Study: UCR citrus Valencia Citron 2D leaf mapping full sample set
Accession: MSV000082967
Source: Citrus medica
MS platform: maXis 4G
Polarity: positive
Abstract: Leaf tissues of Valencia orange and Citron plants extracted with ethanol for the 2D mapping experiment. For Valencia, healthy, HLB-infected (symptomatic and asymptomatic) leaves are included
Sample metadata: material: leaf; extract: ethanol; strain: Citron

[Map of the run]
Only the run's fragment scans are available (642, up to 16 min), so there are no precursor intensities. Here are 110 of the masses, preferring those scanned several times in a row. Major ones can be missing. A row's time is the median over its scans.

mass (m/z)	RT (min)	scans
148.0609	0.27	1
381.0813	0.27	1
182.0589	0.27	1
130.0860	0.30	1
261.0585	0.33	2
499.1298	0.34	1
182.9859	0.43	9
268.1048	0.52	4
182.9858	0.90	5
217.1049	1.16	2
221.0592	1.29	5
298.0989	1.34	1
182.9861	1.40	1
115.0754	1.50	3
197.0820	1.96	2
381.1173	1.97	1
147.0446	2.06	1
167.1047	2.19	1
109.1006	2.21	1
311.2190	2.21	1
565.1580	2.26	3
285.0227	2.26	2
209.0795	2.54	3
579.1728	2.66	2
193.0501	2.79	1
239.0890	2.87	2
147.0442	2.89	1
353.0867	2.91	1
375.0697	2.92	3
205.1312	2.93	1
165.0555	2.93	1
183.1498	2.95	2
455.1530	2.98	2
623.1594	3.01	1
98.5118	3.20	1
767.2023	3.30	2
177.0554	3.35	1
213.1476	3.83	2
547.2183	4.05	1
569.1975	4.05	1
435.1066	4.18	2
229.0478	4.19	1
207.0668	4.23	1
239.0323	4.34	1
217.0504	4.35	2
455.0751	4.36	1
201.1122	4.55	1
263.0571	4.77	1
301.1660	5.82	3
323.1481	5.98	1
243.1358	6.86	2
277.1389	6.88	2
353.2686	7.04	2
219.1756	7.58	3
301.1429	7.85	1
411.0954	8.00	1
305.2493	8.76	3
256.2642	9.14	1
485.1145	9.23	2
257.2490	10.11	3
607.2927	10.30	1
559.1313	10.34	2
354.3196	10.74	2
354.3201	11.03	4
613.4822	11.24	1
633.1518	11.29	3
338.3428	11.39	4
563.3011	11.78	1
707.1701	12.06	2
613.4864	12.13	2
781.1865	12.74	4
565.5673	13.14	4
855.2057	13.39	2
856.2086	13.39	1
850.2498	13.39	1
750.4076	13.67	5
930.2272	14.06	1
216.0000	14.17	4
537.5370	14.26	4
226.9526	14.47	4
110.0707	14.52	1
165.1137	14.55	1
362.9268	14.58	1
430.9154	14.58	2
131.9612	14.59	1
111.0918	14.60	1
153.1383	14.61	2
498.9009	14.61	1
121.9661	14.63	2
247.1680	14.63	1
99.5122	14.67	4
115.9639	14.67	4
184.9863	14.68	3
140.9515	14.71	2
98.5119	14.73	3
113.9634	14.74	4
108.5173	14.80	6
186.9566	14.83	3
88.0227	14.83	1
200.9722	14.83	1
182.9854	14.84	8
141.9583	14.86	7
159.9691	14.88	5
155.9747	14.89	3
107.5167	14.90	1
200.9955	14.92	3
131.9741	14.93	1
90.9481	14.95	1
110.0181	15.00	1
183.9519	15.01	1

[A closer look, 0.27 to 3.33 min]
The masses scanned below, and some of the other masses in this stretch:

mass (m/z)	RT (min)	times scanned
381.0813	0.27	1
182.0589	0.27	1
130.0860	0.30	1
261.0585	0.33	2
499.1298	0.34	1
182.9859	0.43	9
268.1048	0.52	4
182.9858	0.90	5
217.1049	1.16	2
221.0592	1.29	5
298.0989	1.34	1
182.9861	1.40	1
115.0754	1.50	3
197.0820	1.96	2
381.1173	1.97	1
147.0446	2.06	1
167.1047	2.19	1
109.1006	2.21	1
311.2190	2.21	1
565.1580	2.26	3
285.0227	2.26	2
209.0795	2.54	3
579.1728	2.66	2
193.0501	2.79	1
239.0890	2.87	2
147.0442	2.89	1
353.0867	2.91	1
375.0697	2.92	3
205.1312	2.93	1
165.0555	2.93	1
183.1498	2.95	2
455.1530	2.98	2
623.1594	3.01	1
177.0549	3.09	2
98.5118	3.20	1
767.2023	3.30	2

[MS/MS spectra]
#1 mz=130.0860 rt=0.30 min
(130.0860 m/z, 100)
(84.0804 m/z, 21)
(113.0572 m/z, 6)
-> Likely formula C6H11NO2 ([M+H]+, ion C6H12NO2+). Class: Carboxylic acids and derivatives. This scan alone may not settle the call.
Ranked candidates for C6H11NO2 [M+H]+:
- cycloleucine, NC1(C(=O)O)CCCC1 (33%)
- 4-imino-2-methylpentanoic acid, CC(=N)CC(C)C(=O)O (3%)
- none of these (64%)
Peak formulas, by exact mass:
- 84.0804: C5H10N+ (CH2O2 lost)
- 130.0860: C6H12NO2+ (precursor)

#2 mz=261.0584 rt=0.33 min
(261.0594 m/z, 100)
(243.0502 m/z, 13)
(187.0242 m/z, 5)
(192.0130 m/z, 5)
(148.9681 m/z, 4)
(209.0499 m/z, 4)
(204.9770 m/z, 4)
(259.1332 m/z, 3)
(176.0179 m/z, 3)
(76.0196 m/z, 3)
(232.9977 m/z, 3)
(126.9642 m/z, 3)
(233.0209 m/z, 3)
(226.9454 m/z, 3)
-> Tentative composition C8H14NaO8+. This scan alone may not settle the call.

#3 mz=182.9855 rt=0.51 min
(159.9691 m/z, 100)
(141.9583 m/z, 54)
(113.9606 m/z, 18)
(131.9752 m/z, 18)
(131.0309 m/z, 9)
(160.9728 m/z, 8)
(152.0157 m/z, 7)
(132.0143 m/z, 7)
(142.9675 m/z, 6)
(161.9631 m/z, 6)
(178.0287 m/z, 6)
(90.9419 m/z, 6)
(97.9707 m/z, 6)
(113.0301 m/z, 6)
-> Likely inorganic or metal-containing ion.

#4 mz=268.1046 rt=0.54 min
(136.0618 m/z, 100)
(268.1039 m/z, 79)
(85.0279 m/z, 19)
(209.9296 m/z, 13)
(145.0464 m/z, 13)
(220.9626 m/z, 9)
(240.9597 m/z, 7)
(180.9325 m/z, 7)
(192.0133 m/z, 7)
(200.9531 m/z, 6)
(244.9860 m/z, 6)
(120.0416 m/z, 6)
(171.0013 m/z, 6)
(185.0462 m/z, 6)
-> Tentative composition C10H14N5O4+.
Ranked candidates for C10H13N5O4 [M+H]+:
- Adenosine, Nc1ncnc2c1ncn2C1OC(CO)C(O)C1O (26%)
- 2-(hydroxymethyl)-5-(2-imino-1H-purin-9-yl)oxolane-3,4-diol, N=c1nc2c(c[nH]1)ncn2C1OC(CO)C(O)C1O (4%)
- none of these (70%)
Peak formulas, by exact mass:
- 85.0279: C4H5O2+
- 136.0618: C5H6N5+
- 185.0462: C9H5N4O+
- 268.1039: C10H14N5O4+ (precursor)

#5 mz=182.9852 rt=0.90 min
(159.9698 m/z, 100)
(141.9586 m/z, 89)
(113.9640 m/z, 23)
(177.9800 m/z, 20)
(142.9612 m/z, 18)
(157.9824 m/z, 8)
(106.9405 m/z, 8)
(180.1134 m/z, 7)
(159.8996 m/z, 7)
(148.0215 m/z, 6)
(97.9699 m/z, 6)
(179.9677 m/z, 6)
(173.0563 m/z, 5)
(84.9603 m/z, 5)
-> Likely inorganic or metal-containing ion.

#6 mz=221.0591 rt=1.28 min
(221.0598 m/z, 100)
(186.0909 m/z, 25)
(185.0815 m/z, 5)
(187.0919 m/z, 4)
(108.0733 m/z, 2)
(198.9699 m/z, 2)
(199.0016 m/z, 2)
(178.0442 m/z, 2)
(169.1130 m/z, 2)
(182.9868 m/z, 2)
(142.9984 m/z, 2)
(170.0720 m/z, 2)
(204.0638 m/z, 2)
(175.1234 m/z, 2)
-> Tentative composition C10H10ClN4+.
Peak formulas, by exact mass:
- 170.0720: C10H8N3+ (H2ClN lost)
- 185.0815: C10H9N4+ (HCl lost)
- 221.0598: C10H10ClN4+ (precursor)

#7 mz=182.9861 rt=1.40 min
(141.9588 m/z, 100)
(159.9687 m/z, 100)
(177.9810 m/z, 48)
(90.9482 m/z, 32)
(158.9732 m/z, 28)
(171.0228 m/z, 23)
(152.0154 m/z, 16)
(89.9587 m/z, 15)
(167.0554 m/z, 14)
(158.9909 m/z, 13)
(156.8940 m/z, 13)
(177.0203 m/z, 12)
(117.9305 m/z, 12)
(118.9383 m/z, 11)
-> Tentative composition C9H4NaOS+. This scan alone may not settle the call. Much of the strong signal is not assigned to this ion.

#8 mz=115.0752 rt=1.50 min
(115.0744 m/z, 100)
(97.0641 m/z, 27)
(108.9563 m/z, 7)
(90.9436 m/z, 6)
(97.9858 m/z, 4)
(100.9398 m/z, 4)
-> Tentative composition C6H11O2+.
Peak formulas, by exact mass:
- 97.0641: C6H9O+ (H2O lost)
- 115.0744: C6H11O2+ (precursor)

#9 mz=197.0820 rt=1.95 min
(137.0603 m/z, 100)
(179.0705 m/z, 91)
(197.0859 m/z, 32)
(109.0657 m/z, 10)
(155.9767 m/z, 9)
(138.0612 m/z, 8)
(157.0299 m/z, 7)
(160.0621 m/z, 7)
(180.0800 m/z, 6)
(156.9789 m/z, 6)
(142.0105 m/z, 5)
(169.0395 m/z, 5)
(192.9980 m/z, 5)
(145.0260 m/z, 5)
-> Likely formula C10H12O4 ([M+H]+, ion C10H13O4+). This scan alone may not settle the call.
Ranked candidates for C10H12O4 [M+H]+:
- Xanthoxylin, COc1cc(O)c(C(C)=O)c(OC)c1 (12%)
- 4-acetyl-3,5-dihydroxy-6,6-dimethylcyclohexa-2,4-dien-1-one, CC(=O)C1=C(O)C(C)(C)C(=O)C=C1O (5%)
- 2-acetyl-2,3,4,5-tetrahydrooxonine-6,9-dione, CC(=O)C1CCCC(=O)C=CC(=O)O1 (4%)
- none of these (79%)
Peak formulas, by exact mass:
- 109.0657: C7H9O+ (C3H4O3 lost)
- 137.0603: C8H9O2+ (C2H4O2 lost)
- 179.0705: C10H11O3+ (H2O lost)

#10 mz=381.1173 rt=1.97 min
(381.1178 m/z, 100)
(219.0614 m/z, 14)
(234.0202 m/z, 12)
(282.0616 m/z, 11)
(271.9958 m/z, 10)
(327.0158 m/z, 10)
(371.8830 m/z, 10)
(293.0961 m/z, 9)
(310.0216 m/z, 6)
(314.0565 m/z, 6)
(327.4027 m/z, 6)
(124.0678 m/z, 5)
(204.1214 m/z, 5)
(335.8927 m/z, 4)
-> Tentative composition C16H22NaO9+. This scan alone may not settle the call.

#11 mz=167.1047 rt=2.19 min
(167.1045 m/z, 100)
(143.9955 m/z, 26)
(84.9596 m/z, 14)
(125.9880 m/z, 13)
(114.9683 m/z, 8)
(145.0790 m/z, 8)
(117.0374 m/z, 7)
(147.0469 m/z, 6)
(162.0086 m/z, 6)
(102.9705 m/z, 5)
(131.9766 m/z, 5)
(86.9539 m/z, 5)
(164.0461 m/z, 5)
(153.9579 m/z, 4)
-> Tentative composition C6H11N6+. This scan alone may not settle the call.

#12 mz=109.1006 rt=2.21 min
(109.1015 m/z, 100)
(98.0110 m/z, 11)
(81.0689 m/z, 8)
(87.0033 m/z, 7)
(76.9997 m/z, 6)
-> Tentative composition C8H13+. This scan alone may not settle the call.

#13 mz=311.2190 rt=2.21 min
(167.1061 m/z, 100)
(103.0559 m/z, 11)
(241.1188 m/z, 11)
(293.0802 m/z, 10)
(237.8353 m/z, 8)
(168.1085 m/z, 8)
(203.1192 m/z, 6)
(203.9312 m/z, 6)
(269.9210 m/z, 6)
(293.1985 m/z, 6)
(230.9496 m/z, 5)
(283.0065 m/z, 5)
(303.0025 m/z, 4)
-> Tentative composition C16H32NaO4+. This scan alone may not settle the call.
Peak formulas, by exact mass:
- 167.1061: C10H15O2+

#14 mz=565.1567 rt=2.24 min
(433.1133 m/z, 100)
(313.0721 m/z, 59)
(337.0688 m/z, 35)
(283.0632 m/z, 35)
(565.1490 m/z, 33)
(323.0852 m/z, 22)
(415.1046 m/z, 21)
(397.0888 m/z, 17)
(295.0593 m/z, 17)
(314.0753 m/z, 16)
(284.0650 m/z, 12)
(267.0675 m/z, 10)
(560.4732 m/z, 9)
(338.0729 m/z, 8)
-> Likely formula C26H28O14 ([M+H]+, ion C26H29O14+).
Ranked candidates for C26H28O14 [M+H]+:
- Isovitexin 2''-O-arabinoside, O=c1cc(-c2ccc(O)cc2)oc2cc(O)c(C3OC(CO)C(O)C(O)C3OC3OCC(O)C(O)C3O)c(O)c12 (10%)
- O=c1cc(-c2ccc(O)cc2)oc2c(C3OC(CO)C(O)C(O)C3OC3OCC(O)C(O)C3O)c(O)cc(O)c12 (6%)
- O=c1cc(-c2ccc(O)cc2)oc2c(C3OC(CO)C(O)C(O)C3OC3OC(CO)C(O)C3O)c(O)cc(O)c12 (4%)
- none of these (80%)
Peak formulas, by exact mass:
- 283.0632: C9H15O10+
- 295.0593: C17H11O5+
- 313.0721: C17H13O6+
- 337.0688: C19H13O6+
- 397.0888: C21H17O8+
- 433.1133: C21H21O10+
- 565.1490: C26H29O14+ (precursor)

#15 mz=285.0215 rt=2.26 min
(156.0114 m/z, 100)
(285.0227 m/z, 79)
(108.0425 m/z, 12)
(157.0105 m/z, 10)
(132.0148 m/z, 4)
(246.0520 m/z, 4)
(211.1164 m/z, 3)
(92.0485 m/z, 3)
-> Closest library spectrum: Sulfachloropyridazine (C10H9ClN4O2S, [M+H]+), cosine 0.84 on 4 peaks; too weak to name it.

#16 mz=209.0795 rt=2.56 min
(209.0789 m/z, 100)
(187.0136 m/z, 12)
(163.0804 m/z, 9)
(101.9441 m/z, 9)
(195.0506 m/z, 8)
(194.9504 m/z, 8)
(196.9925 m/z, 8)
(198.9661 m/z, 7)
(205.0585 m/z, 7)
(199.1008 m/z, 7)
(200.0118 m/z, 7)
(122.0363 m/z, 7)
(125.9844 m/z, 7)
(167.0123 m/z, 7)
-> Tentative composition C9H14NaO4+. Another ion of the same compound would help confirm this.

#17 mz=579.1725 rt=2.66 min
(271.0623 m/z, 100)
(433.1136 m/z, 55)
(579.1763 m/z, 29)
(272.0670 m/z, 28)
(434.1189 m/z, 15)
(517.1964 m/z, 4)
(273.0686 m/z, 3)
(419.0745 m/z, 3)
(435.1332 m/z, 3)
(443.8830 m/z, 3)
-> The ion is C27H31O14+. This scan alone may not settle the call.

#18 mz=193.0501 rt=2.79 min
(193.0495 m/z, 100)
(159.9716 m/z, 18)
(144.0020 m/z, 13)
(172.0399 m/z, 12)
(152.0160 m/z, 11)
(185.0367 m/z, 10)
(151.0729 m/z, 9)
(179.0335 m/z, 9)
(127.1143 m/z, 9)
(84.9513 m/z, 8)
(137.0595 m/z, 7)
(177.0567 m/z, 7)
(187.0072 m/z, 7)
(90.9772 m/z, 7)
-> Tentative composition C10H9O4+. This scan alone may not settle the call.

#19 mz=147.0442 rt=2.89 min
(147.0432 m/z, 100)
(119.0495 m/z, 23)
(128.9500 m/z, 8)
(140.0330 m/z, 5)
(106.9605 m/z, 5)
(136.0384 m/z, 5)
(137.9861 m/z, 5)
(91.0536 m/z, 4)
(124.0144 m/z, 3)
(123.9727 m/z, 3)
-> The ion is C9H7O2+.

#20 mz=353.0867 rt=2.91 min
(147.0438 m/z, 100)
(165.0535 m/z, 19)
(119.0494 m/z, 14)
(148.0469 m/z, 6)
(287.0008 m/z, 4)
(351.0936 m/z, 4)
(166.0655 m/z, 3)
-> Tentative composition C16H17O9+.
Peak formulas, by exact mass:
- 119.0494: C8H7O+
- 147.0438: C9H7O2+
- 165.0535: C9H9O3+

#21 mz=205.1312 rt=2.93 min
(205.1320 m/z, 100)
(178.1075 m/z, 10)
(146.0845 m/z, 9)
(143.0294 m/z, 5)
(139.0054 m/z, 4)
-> Tentative composition C10H18N2NaO+. This scan alone may not settle the call.

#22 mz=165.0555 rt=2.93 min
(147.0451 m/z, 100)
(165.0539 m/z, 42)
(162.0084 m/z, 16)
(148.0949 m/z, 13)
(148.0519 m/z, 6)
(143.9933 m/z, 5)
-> Tentative composition C9H9O3+. This scan alone may not settle the call.

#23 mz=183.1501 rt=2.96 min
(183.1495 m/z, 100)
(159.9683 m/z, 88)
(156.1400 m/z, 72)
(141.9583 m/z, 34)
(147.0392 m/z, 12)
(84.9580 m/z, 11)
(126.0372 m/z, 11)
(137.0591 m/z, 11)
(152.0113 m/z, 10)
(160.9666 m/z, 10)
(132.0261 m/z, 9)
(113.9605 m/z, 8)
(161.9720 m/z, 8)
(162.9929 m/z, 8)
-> The ion is C10H19N2O+. This scan alone may not settle the call. Much of the strong signal is not assigned to this ion.

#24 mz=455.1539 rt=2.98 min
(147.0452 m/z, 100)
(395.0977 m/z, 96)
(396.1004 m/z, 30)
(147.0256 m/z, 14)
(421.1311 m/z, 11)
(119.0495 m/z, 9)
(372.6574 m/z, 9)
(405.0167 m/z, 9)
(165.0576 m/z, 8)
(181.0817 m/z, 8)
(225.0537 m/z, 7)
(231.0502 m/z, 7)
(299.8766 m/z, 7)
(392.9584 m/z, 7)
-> Tentative composition C21H27O11+. This scan alone may not settle the call.

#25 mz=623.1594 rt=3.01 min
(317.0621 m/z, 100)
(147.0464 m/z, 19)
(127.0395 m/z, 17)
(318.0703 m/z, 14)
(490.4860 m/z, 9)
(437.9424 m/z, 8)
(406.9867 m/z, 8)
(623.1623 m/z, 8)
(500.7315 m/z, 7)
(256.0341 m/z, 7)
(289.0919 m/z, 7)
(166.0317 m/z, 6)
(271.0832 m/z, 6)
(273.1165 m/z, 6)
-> Likely formula C28H30O16 ([M+H]+, ion C28H31O16+).
Peak formulas, by exact mass:
- 127.0395: C6H7O3+
- 273.1165: C9H21O9+
- 289.0919: C12H17O8+
- 317.0621: C16H13O7+
- 623.1623: C28H31O16+ (precursor)

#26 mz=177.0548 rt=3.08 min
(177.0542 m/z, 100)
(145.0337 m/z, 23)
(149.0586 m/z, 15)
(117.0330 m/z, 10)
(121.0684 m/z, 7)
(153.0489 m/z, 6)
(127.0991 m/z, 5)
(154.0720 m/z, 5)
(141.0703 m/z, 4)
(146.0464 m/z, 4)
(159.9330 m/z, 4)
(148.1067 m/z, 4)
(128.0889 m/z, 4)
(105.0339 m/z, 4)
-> Likely formula C10H8O3 ([M+H]+, ion C10H9O3+).

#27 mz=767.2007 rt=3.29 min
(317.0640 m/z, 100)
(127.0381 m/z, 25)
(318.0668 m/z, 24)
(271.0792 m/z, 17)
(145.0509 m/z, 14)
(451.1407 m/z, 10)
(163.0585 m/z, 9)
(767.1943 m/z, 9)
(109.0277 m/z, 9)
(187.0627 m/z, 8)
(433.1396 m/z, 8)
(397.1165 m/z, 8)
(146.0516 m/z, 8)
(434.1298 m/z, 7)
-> Likely formula C34H38O20 ([M+H]+, ion C34H39O20+).
Ranked candidates for C34H38O20 [M+H]+:
- COc1cc(-c2oc3cc(O)cc(O)c3c(=O)c2OC2OC(COC(=O)CC(C)(O)CC(=O)O)C(O)C(O)C2OC2OC(C)C(=O)C(O)C2O)ccc1O (in silico) (11%)
- none of these (89%)
Peak formulas, by exact mass:
- 109.0277: C6H5O2+
- 127.0381: C6H7O3+
- 163.0585: C6H11O5+
- 271.0792: C12H15O7+
- 317.0640: C16H13O7+
- 397.1165: C11H25O15+
- 767.1943: C34H39O20+ (precursor)

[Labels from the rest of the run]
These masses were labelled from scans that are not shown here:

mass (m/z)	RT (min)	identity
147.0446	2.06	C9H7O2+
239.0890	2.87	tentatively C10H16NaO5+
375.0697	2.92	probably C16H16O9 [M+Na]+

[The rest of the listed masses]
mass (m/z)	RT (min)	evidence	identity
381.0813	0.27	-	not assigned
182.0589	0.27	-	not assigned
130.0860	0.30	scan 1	probably C6H11NO2 [M+H]+
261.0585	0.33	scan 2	tentatively C8H14NaO8+
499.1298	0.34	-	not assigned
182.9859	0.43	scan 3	probably an inorganic or metal-containing ion
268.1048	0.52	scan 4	tentatively C10H14N5O4+
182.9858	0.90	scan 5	probably an inorganic or metal-containing ion
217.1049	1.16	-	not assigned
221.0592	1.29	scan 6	tentatively C10H10ClN4+
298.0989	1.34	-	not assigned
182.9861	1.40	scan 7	tentatively C9H4NaOS+ (the spectrum may be mixed)
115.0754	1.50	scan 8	tentatively C6H11O2+
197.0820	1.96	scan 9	probably C10H12O4 [M+H]+
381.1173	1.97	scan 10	tentatively C16H22NaO9+
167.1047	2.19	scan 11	tentatively C6H11N6+
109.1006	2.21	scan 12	tentatively C8H13+
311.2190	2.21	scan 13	tentatively C16H32NaO4+
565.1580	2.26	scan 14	probably C26H28O14 [M+H]+
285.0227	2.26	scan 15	not assigned
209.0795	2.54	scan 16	tentatively C9H14NaO4+
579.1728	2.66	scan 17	probably C27H31O14+
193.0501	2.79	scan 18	tentatively C10H9O4+
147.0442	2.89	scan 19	probably C9H7O2+
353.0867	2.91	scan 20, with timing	probably [M+H]+ of the molecule that gives 375.0697 (C16H16O9)
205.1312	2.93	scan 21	tentatively C10H18N2NaO+
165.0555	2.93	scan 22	tentatively C9H9O3+
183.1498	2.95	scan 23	probably C10H19N2O+ (the spectrum may be mixed)
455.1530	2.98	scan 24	tentatively C21H27O11+
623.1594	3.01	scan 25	probably C28H30O16 [M+H]+
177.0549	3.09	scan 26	probably C10H8O3 [M+H]+
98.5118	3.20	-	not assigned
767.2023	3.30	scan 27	probably C34H38O20 [M+H]+

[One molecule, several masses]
- At 2.92 min, 2 masses probably come from one molecule, C16H16O9: 375.0697 [M+Na]+ and 353.0867 [M+H]+.